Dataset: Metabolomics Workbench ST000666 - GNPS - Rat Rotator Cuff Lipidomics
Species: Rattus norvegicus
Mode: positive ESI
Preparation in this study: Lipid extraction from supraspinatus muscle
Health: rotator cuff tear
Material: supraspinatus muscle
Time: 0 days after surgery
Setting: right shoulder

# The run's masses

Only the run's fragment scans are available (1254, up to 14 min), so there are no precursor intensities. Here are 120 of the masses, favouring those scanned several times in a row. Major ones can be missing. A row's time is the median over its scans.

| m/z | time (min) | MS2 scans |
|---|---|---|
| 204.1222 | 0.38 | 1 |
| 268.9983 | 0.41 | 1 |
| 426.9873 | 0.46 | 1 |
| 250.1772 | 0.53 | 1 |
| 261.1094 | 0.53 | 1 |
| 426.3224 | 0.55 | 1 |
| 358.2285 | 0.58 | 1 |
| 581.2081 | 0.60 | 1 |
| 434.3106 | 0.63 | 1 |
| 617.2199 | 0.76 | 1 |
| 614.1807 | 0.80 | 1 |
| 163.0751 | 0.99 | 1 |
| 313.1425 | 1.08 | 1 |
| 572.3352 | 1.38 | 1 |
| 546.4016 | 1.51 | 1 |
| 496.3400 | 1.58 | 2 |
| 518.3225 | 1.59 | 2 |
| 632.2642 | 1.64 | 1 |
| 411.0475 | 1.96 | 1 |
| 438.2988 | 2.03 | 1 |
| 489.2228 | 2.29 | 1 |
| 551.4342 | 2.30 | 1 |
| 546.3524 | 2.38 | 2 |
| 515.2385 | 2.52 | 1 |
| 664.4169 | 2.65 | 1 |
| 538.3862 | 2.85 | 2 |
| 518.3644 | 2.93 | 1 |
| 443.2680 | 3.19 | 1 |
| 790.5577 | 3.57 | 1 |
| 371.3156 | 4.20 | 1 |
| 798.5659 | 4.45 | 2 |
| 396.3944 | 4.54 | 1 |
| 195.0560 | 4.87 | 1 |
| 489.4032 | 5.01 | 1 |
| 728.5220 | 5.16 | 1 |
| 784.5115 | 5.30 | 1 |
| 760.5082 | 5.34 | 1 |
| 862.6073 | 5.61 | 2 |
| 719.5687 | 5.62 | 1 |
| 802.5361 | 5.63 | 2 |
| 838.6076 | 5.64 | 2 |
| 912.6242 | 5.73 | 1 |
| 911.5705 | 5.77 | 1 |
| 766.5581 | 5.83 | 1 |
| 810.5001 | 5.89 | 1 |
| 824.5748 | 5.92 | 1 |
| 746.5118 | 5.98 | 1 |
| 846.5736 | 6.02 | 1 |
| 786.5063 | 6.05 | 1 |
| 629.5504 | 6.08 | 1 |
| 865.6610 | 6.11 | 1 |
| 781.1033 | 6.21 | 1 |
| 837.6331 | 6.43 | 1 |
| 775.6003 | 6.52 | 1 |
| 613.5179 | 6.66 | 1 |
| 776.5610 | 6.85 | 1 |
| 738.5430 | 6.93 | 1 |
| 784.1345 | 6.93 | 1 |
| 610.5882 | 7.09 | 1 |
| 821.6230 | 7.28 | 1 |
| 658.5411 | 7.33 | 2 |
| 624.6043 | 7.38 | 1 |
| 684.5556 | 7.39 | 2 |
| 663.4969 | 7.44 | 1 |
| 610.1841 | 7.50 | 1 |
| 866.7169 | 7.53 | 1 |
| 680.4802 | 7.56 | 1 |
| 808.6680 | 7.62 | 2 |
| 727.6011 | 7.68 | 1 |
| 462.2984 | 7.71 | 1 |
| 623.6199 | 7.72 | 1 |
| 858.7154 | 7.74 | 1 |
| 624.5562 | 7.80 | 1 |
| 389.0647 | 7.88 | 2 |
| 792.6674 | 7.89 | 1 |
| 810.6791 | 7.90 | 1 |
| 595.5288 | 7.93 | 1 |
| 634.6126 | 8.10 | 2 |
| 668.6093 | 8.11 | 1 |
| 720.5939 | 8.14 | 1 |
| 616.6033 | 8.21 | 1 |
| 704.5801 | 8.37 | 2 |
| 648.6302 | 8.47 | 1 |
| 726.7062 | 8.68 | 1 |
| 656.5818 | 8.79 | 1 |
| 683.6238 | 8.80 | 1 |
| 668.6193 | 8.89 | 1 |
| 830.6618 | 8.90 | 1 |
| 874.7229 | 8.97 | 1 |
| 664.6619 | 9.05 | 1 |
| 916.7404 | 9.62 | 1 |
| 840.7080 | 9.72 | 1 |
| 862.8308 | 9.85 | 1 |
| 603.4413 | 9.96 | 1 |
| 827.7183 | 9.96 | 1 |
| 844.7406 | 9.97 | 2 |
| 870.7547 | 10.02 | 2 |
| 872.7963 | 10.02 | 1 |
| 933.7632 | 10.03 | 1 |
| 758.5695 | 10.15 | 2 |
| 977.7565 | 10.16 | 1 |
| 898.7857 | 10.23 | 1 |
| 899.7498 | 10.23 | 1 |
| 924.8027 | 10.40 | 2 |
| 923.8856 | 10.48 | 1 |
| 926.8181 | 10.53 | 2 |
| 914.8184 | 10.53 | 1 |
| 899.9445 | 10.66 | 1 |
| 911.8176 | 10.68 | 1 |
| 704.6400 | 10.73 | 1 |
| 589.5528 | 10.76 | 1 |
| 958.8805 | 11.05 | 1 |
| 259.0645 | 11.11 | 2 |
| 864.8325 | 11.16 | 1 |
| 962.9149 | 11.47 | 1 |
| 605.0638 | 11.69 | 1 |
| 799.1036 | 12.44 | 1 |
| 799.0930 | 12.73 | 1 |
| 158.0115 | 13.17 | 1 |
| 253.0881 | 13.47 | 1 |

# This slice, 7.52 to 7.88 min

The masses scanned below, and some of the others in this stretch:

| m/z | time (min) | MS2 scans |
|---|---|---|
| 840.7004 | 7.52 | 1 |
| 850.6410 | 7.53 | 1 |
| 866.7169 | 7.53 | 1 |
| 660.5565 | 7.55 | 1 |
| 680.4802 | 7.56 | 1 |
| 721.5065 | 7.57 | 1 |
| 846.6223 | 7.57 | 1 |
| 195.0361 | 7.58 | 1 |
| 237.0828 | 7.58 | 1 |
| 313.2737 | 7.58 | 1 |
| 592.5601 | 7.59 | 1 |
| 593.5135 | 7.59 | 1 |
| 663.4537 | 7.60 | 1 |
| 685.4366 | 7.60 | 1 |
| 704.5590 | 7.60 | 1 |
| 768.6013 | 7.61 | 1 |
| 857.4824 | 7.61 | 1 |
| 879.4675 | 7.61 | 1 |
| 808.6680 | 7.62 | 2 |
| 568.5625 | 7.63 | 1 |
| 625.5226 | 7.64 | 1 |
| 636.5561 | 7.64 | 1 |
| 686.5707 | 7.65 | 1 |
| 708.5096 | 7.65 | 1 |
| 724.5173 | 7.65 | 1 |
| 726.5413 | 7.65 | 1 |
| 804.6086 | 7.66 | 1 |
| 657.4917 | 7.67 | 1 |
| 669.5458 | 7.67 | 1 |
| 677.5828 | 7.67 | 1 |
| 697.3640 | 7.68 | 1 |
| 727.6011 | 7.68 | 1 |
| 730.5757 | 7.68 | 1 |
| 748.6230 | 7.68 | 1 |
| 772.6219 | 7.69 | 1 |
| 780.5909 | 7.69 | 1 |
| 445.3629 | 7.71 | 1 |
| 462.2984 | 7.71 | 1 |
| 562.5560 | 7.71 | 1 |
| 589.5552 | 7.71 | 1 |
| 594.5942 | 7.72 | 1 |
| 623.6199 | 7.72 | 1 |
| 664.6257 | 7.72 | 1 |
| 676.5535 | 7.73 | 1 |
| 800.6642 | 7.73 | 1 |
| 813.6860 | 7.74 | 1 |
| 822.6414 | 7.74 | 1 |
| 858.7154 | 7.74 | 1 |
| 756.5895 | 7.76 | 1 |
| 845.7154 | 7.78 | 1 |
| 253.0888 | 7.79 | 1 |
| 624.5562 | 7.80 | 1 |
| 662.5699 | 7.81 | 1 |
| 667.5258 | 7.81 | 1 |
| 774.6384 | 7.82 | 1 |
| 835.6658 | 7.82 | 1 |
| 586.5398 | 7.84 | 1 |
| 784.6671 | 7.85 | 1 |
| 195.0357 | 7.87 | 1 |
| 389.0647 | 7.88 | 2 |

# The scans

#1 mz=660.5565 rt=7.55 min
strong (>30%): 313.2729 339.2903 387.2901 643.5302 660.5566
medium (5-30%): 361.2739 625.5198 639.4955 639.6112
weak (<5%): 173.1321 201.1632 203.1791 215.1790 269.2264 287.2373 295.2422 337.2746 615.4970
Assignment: Assigned product ions: 643.5302 C41H71O5+, 387.2901 C25H39O3+, 313.2729 C19H37O3+. [M+NH4]+ of DG 38:5, C41H70O5 (rule-based lipid annotation). Only the total of carbons and double bonds is known.

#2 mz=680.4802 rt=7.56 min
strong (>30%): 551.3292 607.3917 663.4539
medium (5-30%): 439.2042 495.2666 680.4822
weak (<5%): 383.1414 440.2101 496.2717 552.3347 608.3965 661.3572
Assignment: Losses from the precursor: NH3 to 663.4539. Assigned ions: 663.4539 C42H64O4P+, 607.3917 C38H56O4P+, 551.3292 C34H48O4P+. Likely Tris(2,4-di-tert-butylphenyl)phosphate, CC(C)(C)c1ccc(OP(=O)(Oc2ccc(C(C)(C)C)cc2C(C)(C)C)Oc2ccc(C(C)(C)C)cc2C(C)(C)C)c(C(C)(C)C)c1 (C42H63O4P, [M+NH4]+). Confidence 0.73. Likely class: Organic phosphoric acids and derivatives.
Chance of each structure for C42H63O4P [M+NH4]+:
  Tris(2,4-di-tert-butylphenyl)phosphate, CC(C)(C)c1ccc(OP(=O)(Oc2ccc(C(C)(C)C)cc2C(C)(C)C)Oc2ccc(C(C)(C)C)cc2C(C)(C)C)c(C(C)(C)C)c1: 73%
  tris(3,5-ditert-butylphenyl) phosphate, CC(C)(C)c1cc(OP(=O)(Oc2cc(C(C)(C)C)cc(C(C)(C)C)c2)Oc2cc(C(C)(C)C)cc(C(C)(C)C)c2)cc(C(C)(C)C)c1: 4%
  not listed: 23%

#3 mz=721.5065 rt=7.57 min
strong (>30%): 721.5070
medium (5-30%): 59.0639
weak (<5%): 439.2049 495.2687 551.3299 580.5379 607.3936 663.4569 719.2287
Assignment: Best ion formula, uncertain: C44H70N2O4P+. Another ion of the same compound would help confirm this.

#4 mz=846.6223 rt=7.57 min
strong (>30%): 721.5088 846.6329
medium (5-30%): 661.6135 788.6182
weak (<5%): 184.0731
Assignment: Best ion formula, uncertain: C48H89KNO8+. Another ion of the same compound would help confirm this. Some main peaks are unassigned, so the spectrum may be mixed.

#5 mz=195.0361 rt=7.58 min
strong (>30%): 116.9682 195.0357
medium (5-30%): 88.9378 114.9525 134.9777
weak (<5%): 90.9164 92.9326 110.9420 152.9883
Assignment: Reads as inorganic or metal-containing ion. Confidence 0.80.

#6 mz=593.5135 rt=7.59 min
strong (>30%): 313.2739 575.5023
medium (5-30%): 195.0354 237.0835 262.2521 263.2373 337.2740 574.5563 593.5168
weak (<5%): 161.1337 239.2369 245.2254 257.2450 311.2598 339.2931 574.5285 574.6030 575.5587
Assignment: Assigned product ions: 575.5023 C37H67O4+, 337.2740 C21H37O3+, 313.2739 C19H37O3+. C37H69O5+; most likely C37H68O5 as [M+H]+. No structure assigned. Confidence 0.96. Likely class: Glycerolipids.

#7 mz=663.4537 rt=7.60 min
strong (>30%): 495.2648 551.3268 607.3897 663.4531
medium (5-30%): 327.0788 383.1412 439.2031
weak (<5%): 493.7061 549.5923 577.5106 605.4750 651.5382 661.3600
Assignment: Elutes with scan 2, and the two masses fit one molecule, C42H63O4P, as [M+NH4]+ there and [M+H]+ here. Losses: C4H8 (butene) to 607.3897. Neutral formula C42H63O4P ([M+H]+); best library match Tris(2,4-di-tert-butylphenyl)phosphate, SMILES CC(C)(C)c1ccc(OP(=O)(Oc2ccc(C(C)(C)C)cc2C(C)(C)C)Oc2ccc(C(C)(C)C)cc2C(C)(C)C)c(C(C)(C)C)c1.

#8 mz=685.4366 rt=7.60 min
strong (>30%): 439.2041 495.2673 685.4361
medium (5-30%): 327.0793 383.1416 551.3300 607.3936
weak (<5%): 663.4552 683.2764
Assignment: Elutes with scan 2, and the two masses fit one molecule, C42H63O4P, as [M+NH4]+ there and [M+Na]+ here. Fragments: 551.3300 C34H48O4P+, 495.2673 C30H40O4P+, 439.2041 C26H32O4P+. [M+Na]+ of C42H63O4P; best candidate, uncertain: Tris(2,4-di-tert-butylphenyl)phosphate, CC(C)(C)c1ccc(OP(=O)(Oc2ccc(C(C)(C)C)cc2C(C)(C)C)Oc2ccc(C(C)(C)C)cc2C(C)(C)C)c(C(C)(C)C)c1. Confidence 0.62.
Chance of each structure for C42H63O4P [M+Na]+:
  Tris(2,4-di-tert-butylphenyl)phosphate, CC(C)(C)c1ccc(OP(=O)(Oc2ccc(C(C)(C)C)cc2C(C)(C)C)Oc2ccc(C(C)(C)C)cc2C(C)(C)C)c(C(C)(C)C)c1: 62%
  tris(3,5-ditert-butylphenyl) phosphate, CC(C)(C)c1cc(OP(=O)(Oc2cc(C(C)(C)C)cc(C(C)(C)C)c2)Oc2cc(C(C)(C)C)cc(C(C)(C)C)c2)cc(C(C)(C)C)c1: 5%
  not listed: 33%

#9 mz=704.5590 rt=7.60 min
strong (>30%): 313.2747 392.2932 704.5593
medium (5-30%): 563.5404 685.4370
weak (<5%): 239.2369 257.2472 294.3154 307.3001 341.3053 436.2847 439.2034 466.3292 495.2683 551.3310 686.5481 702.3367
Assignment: Assigned product ions: 563.5404 C37H71O3+, 392.2932 C20H43NO4P+, 313.2747 C19H37O3+. C39H79NO7P+; most likely C39H78NO7P as [M+H]+. No structure assigned. Confidence 0.98.

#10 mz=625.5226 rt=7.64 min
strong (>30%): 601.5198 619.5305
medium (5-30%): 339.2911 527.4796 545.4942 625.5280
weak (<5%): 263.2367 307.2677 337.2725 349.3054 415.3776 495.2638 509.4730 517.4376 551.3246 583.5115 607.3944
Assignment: Reads as inorganic or metal-containing ion. Confidence 0.80.

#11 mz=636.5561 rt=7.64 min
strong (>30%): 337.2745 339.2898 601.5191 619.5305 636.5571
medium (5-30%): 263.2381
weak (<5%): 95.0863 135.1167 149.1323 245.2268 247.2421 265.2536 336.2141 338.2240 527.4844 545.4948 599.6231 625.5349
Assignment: Fragments: 601.5191 C39H69O4+, 339.2898 C21H39O3+. Lipid: DG 18:1_18:2 (C39H70O5, [M+NH4]+).

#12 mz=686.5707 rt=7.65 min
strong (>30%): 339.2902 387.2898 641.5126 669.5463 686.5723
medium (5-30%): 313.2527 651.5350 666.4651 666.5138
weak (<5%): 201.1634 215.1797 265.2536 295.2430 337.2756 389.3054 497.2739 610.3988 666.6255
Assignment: Assigned ions: 669.5463 C43H73O5+, 641.5126 C41H69O5+, 387.2898 C25H39O3+, 339.2902 C21H39O3+. Lipid: DG 18:1_22:5 (C43H72O5, [M+NH4]+).

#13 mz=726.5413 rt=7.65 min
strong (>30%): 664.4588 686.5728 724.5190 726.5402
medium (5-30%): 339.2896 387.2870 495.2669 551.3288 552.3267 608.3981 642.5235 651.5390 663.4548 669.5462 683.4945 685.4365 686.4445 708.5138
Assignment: Elutes with scan 9, and the two masses fit one molecule, C39H78NO7P, as [M+H]+ there and [M+Na]+ here. So this ion is probably C39H78NNaO7P+.

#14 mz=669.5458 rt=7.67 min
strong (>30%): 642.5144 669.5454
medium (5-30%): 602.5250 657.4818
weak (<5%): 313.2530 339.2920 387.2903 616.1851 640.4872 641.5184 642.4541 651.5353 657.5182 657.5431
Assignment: Elutes with scan 12, and the two masses fit one molecule, C43H72O5, as [M+NH4]+ there and [M+H]+ here. Going by this scan only: Ranked ion formulas (unconfirmed): C38H73N2O7+ 0.21. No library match.

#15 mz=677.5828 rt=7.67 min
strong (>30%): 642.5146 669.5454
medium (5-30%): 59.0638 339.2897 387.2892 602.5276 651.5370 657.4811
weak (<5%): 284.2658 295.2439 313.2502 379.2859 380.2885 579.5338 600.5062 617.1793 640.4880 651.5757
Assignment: Reads as inorganic or metal-containing ion. Confidence 0.80.

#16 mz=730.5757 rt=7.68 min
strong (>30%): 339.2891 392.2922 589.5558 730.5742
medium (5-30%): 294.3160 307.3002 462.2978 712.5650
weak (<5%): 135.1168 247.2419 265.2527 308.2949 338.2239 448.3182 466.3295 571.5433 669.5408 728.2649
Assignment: Composition C41H81NO7P+; not identified further. Confidence 1.00. Likely class: Glycerophospholipids.

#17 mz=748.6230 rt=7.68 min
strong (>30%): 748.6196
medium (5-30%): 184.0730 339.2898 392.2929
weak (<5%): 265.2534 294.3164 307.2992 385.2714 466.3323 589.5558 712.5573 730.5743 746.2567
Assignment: Fragments: 589.5558 C39H73O3+, 339.2898 C21H39O3+, 294.3164 C20H40N+, 184.0730 C5H15NO4P+. ether phosphatidylcholine; PC O-34:0; C42H86NO7P; [M+H]+.

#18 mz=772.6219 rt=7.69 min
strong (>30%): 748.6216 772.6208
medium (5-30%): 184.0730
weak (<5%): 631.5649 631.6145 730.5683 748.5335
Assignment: Fragments: 631.5649 C41H75O4+, 184.0730 C5H15NO4P+. Level 3: PC O-36:2 | C44H86NO7P | [M+H]+. Sum composition; the individual chains are not resolved.

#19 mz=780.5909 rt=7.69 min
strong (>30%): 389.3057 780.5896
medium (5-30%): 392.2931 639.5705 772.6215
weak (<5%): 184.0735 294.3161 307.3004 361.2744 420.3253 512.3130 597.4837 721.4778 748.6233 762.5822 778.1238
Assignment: Assigned ions: 639.5705 C43H75O3+, 512.3130 C27H47NO6P+, 389.3057 C25H41O3+, 184.0735 C5H15NO4P+. Composition C45H83NO7P+; not identified further. Confidence 1.00.

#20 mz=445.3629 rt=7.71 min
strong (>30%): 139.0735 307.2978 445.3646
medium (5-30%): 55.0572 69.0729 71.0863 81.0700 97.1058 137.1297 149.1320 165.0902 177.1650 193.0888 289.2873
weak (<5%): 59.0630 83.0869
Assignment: Low-mass fragments fit 149.1320 C11H17+, 81.0700 C6H9+, 71.0863 C5H11+. Formula: undetermined. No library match.

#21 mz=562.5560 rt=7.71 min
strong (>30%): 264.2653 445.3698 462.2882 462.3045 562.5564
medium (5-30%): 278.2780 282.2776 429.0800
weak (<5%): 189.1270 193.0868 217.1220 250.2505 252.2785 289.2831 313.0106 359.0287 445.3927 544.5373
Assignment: Assigned ions: 282.2776 C18H36NO+, 189.1270 C13H17O+. Best ion formula, uncertain: C37H72NO2+. Some main peaks are unassigned, so the spectrum may be mixed.

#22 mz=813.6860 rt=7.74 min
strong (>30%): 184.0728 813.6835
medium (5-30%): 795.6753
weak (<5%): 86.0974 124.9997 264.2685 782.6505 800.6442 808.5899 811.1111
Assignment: Assigned product ions: 795.6753 C47H92N2O5P+, 184.0728 C5H15NO4P+. [M+H]+ of SM 42:2;O2, C47H93N2O6P (rule-based lipid annotation).

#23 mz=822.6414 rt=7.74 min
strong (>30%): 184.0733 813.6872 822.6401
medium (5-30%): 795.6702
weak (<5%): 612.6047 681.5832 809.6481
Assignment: [M+H]+ of PC O-40:5, C48H88NO7P (rule-based lipid annotation). Sum composition; the individual chains are not resolved.

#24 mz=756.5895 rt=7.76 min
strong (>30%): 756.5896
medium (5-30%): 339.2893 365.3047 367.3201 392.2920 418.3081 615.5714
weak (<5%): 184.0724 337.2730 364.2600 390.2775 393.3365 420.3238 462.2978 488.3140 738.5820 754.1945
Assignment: Fragment formulas: 365.3047 C23H41O3+, 339.2893 C21H39O3+. Composition C43H83NO7P+; not identified further. Confidence 0.99.

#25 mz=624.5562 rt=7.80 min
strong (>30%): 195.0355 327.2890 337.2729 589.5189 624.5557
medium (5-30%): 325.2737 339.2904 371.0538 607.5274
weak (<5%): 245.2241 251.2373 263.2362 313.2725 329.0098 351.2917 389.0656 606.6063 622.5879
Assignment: Assigned ions: 607.5274 C38H71O5+, 589.5189 C38H69O4+, 339.2904 C21H39O3+, 337.2729 C21H37O3+, 327.2890 C20H39O3+, 325.2737 C20H37O3+. [M+NH4]+ of DG 35:2, C38H70O5 (rule-based lipid annotation).

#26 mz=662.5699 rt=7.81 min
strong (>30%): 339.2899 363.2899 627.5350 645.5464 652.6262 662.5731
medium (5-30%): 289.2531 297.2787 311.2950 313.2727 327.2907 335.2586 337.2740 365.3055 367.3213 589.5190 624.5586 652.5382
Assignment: Assigned ions: 645.5464 C41H73O5+, 627.5350 C41H71O4+. DG 38:4, C41H72O5, [M+NH4]+; diacylglycerol by its class-specific fragments.

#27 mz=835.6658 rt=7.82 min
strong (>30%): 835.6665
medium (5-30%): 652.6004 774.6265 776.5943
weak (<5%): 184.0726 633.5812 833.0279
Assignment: Lipid SM 42:2;O2 (C47H93N2O6P, [M+Na]+); chains and positions are not fixed. Confidence 0.93.

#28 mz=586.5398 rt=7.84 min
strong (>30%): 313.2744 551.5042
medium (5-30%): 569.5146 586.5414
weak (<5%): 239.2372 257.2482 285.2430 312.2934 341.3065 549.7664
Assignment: Assigned ions: 569.5146 C35H69O5+, 551.5042 C35H67O4+, 313.2744 C19H37O3+. DG 16:0_16:0, C35H68O5, [M+NH4]+; diacylglycerol by its class-specific fragments.

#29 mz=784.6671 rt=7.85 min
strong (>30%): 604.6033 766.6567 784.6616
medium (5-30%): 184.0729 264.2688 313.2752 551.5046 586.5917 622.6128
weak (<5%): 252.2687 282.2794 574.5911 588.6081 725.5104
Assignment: Fragment formulas: 766.6567 C46H88NO7+, 604.6033 C40H78NO2+, 264.2688 C18H34N+. C46H90NO8+; most likely C46H89NO8 as [M+H]+. No structure assigned. Confidence 1.00.

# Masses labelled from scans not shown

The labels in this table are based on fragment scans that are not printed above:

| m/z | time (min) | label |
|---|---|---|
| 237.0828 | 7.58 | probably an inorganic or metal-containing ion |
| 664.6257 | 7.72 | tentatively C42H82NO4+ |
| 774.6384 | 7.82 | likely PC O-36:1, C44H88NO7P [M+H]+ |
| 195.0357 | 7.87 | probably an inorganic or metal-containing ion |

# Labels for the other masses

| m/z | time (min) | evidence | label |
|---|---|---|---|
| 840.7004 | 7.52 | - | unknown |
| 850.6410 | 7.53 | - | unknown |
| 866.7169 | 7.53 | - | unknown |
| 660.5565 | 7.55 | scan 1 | DG 38:5, C41H70O5 [M+NH4]+ |
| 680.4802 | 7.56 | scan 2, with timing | probably [M+NH4]+ of the molecule that gives 663.4537 (putatively Tris(2,4-di-tert-butylphenyl)phosphate), usually a lab contaminant |
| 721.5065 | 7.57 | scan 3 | tentatively C44H70N2O4P+ |
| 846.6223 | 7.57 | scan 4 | tentatively C48H89KNO8+ (the spectrum may be mixed) |
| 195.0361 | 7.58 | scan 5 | probably an inorganic or metal-containing ion |
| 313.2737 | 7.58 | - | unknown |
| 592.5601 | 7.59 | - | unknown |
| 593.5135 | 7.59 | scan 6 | probably C37H68O5 [M+H]+ |
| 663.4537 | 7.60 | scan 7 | putatively Tris(2,4-di-tert-butylphenyl)phosphate, C42H63O4P [M+H]+, usually a lab contaminant |
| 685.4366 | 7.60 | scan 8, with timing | probably [M+Na]+ of the molecule that gives 663.4537 (putatively Tris(2,4-di-tert-butylphenyl)phosphate), usually a lab contaminant |
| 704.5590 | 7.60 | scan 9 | probably C39H78NO7P [M+H]+ |
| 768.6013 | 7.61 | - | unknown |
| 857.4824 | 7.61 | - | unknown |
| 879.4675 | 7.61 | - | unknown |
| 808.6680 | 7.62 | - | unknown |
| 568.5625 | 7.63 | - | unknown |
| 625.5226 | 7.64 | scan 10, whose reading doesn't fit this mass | unknown |
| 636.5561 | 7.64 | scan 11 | DG 18:1_18:2, C39H70O5 [M+NH4]+ |
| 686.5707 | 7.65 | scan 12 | DG 18:1_22:5, C43H72O5 [M+NH4]+ |
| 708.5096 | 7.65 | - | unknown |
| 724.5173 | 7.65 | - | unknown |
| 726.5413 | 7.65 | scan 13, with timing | probably [M+Na]+ of the molecule that gives 704.5590 (C39H78NO7P) |
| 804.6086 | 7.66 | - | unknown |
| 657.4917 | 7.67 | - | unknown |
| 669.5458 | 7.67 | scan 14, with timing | probably [M+H]+ of the molecule that gives 686.5707 (DG 18:1_22:5) |
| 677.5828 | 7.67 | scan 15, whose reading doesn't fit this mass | unknown |
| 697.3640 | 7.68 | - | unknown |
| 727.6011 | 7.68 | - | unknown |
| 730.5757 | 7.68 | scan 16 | C41H81NO7P+ |
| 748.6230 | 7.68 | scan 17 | PC O-34:0, C42H86NO7P [M+H]+ |
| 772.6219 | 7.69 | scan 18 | PC O-36:2, C44H86NO7P [M+H]+ |
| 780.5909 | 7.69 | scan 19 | C45H83NO7P+ |
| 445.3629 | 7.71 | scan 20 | unknown |
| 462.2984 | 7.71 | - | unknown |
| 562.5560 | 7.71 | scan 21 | tentatively C37H72NO2+ (the spectrum may be mixed) |
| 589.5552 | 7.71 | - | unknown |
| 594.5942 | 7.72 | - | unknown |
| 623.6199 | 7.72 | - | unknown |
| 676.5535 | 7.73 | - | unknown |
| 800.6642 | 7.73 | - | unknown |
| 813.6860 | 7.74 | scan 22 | SM 42:2;O2, C47H93N2O6P [M+H]+ |
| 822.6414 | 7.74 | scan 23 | PC O-40:5, C48H88NO7P [M+H]+ |
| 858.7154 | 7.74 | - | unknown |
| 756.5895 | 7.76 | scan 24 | C43H83NO7P+ |
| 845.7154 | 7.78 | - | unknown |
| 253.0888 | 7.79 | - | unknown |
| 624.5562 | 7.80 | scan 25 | DG 35:2, C38H70O5 [M+NH4]+ |
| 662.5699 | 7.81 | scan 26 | DG 38:4, C41H72O5 [M+NH4]+ |
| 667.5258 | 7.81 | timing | probably [M+Na]+ of the molecule that gives 662.5699 (DG 38:4) |
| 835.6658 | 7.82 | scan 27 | SM 42:2;O2, C47H93N2O6P [M+Na]+ |
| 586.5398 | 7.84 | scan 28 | DG 16:0_16:0, C35H68O5 [M+NH4]+ |
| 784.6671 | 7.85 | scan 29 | probably C46H89NO8 [M+H]+ |
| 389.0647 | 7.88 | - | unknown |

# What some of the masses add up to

- At 7.60 min, 3 masses probably come from one molecule, putatively Tris(2,4-di-tert-butylphenyl)phosphate (C42H63O4P), usually a lab contaminant: 663.4537 [M+H]+, 685.4366 [M+Na]+ and 680.4802 [M+NH4]+.
- At 7.60 min, 2 masses probably come from one molecule, C39H78NO7P: 704.5590 [M+H]+ and 726.5413 [M+Na]+.
- At 7.65 min, 2 masses probably come from one molecule, DG 18:1_22:5 (C43H72O5): 686.5707 [M+NH4]+ and 669.5458 [M+H]+.
- At 7.81 min, 2 masses probably come from one molecule, DG 38:4 (C41H72O5): 662.5699 [M+NH4]+ and 667.5258 [M+Na]+.